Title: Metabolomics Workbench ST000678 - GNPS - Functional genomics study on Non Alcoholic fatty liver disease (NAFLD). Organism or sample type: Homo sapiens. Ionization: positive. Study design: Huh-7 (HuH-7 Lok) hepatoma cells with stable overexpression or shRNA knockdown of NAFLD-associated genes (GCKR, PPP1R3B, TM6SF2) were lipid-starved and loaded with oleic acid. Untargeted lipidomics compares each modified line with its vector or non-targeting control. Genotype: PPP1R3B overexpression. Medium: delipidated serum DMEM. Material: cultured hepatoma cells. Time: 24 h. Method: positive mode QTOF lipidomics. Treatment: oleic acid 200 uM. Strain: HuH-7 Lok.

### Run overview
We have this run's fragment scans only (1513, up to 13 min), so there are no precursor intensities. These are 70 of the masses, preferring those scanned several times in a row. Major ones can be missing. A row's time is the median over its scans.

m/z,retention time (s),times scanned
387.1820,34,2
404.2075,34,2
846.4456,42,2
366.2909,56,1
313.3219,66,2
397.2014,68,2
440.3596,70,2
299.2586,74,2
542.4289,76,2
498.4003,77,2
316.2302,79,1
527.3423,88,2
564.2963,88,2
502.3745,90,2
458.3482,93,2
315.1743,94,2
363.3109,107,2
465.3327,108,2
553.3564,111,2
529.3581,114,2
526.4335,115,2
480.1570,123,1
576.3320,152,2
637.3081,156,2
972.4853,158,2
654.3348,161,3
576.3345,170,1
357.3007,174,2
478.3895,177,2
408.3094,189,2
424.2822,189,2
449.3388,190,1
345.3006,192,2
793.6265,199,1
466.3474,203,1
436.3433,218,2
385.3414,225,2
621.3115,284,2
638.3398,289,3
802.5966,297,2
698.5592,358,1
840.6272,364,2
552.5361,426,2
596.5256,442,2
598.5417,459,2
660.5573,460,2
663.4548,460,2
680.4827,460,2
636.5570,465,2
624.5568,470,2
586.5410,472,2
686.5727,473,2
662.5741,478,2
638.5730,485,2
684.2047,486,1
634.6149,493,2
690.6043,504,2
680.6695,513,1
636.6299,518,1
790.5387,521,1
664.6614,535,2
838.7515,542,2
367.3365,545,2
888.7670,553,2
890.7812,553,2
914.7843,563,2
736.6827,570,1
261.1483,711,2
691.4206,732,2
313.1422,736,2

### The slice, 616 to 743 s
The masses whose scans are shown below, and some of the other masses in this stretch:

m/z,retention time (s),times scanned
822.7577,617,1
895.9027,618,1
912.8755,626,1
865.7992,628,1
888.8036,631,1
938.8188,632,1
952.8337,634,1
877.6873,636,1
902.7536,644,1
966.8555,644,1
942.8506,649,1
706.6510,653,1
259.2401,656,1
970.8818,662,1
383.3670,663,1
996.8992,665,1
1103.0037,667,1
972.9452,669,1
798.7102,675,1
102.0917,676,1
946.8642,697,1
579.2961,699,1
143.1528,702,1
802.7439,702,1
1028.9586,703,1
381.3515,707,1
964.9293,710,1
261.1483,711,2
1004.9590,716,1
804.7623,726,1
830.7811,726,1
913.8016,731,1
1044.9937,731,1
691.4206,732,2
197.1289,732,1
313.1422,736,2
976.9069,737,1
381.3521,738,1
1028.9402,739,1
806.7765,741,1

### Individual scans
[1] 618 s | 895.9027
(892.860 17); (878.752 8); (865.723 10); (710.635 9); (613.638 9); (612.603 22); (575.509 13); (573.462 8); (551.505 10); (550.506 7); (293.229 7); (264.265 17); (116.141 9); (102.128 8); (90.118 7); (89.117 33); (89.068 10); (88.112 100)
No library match. No confident formula. Low-mass fragments fit 102.128 C6H16N+, 88.112 C5H14N+.

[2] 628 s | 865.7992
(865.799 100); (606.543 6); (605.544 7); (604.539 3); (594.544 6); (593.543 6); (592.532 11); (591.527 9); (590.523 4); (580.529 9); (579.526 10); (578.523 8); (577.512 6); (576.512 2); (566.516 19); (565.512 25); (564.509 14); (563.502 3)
Tentative composition C53H105N2O6+. Another ion of the same compound would help confirm this. Confidence 0.87.
Peak formulas, by exact mass:
566.516: C35H68NO4+
580.529: C36H70NO4+
592.532: C37H70NO4+
594.544: C37H72NO4+
605.544: C34H73N2O6+
606.543: C38H72NO4+
865.799: precursor

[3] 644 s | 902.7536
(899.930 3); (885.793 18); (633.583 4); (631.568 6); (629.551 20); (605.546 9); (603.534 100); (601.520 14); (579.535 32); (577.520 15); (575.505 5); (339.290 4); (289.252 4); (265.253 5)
Tentative composition C55H100NO8+.
Peak formulas, by exact mass:
265.253: C18H33O+
339.290: C21H39O3+
575.505: C37H67O4+
577.520: C37H69O4+
579.535: C37H71O4+
601.520: C39H69O4+
603.534: C39H71O4+
629.551: C41H73O4+
631.568: C41H75O4+

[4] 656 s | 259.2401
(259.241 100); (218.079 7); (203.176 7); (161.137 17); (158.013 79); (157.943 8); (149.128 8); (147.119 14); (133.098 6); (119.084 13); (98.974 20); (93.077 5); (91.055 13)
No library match. No confident formula.

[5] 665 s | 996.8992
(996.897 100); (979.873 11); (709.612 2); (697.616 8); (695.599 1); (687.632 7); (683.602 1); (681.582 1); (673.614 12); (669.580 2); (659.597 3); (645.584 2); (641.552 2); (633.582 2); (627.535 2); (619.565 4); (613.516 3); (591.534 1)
Level 3: TG 61:5 | C64H114O6 | [M+NH4]+.
Peak formulas, by exact mass:
591.534: C38H71O4+
613.516: C40H69O4+
619.565: C40H75O4+
627.535: C41H71O4+
633.582: C41H77O4+
641.552: C42H73O4+
645.584: C42H77O4+
659.597: C43H79O4+
669.580: C44H77O4+
673.614: C44H81O4+
681.582: C45H77O4+
687.632: C45H83O4+
695.599: C46H79O4+
697.616: C46H81O4+
709.612: C47H81O4+
979.873: C64H115O6+
996.897: precursor

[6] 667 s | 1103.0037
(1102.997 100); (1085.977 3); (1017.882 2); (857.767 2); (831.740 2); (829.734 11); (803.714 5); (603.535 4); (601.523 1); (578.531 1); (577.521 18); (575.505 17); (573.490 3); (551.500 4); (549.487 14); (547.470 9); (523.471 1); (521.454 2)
Tentative composition C69H132NO8+.

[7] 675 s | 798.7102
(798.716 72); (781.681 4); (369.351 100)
Probably CE 28:6, C55H88O2, as [M+NH4]+. This scan alone may not settle the call. Confidence 0.75.
Peak formulas, by exact mass:
369.351: C27H45+
798.716: precursor

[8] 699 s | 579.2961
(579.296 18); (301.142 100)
Tentative composition C32H44NaO8+. This scan alone may not settle the call. Confidence 0.75.
Peak formulas, by exact mass:
301.142: C16H22NaO4+
579.296: precursor

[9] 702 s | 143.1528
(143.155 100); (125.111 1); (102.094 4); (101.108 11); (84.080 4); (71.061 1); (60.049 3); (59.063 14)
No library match. No confident formula. Low-mass fragments fit 84.080 C5H10N+, 71.061 C3H7N2+.

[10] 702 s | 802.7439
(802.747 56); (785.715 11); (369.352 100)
Tentatively the lipid CE 28:4 (C55H92O2, [M+NH4]+). Confidence 0.70.
Peak formulas, by exact mass:
369.352: C27H45+
785.715: C55H93O2+
802.747: precursor

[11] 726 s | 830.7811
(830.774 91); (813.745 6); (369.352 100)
Tentatively the lipid CE 30:4 (C57H96O2, [M+NH4]+). Confidence 0.51.
Peak formulas, by exact mass:
369.352: C27H45+
813.745: C57H97O2+
830.774: precursor

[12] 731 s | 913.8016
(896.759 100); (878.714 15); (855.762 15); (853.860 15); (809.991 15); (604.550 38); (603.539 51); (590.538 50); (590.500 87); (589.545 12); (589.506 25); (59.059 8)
Tentative composition C57H105N2O6+. Another ion of the same compound would help confirm this. Confidence 0.66.
Peak formulas, by exact mass:
59.059: C2H7N2+
589.506: C37H67NO4+•
589.545: C38H71NO3+•
590.500: C36H66N2O4+•
604.550: C35H74NO6+

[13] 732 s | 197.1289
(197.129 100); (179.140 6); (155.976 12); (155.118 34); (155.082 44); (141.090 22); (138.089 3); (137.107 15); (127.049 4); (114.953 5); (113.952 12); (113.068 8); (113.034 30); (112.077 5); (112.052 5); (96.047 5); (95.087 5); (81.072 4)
Tentative composition C10H17N2O2+. Confidence 0.54.
Peak formulas, by exact mass:
113.034: C4H5N2O2+
137.107: C8H13N2+
141.090: C8H13O2+
155.082: C7H11N2O2+
155.118: C8H15N2O+
197.129: precursor

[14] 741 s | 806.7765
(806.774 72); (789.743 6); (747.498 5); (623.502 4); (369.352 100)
Tentatively the lipid CE 28:2 (C55H96O2, [M+NH4]+). Confidence 0.53.
Peak formulas, by exact mass:
369.352: C27H45+
806.774: precursor

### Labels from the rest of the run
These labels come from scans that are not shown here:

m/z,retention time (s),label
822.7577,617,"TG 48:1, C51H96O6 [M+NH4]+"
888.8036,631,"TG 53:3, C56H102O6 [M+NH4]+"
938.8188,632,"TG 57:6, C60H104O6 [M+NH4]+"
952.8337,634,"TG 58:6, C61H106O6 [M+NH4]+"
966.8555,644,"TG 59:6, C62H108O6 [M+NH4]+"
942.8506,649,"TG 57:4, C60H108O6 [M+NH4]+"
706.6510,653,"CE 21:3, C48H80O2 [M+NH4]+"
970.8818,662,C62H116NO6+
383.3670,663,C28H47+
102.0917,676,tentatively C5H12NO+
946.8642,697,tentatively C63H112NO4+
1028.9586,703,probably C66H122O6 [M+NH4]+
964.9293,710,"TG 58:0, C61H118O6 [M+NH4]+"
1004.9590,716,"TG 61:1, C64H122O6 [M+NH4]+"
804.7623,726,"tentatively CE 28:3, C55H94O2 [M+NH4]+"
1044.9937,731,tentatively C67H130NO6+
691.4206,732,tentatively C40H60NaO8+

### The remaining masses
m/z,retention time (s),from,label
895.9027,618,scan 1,not assigned
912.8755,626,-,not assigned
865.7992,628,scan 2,tentatively C53H105N2O6+
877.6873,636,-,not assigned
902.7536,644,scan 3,tentatively C55H100NO8+
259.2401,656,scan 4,not assigned
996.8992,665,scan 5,"TG 61:5, C64H114O6 [M+NH4]+"
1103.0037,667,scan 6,tentatively C69H132NO8+
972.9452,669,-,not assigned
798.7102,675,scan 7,"likely CE 28:6, C55H88O2 [M+NH4]+"
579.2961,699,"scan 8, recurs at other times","tentatively C32H44NaO8+ (perhaps background, or a peak's tail)"
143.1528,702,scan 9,not assigned
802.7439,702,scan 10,"tentatively CE 28:4, C55H92O2 [M+NH4]+"
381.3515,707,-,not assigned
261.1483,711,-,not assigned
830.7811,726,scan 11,"tentatively CE 30:4, C57H96O2 [M+NH4]+"
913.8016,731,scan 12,tentatively C57H105N2O6+
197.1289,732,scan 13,tentatively C10H17N2O2+
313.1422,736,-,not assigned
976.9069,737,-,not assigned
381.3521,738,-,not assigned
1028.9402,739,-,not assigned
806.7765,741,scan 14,"tentatively CE 28:2, C55H96O2 [M+NH4]+"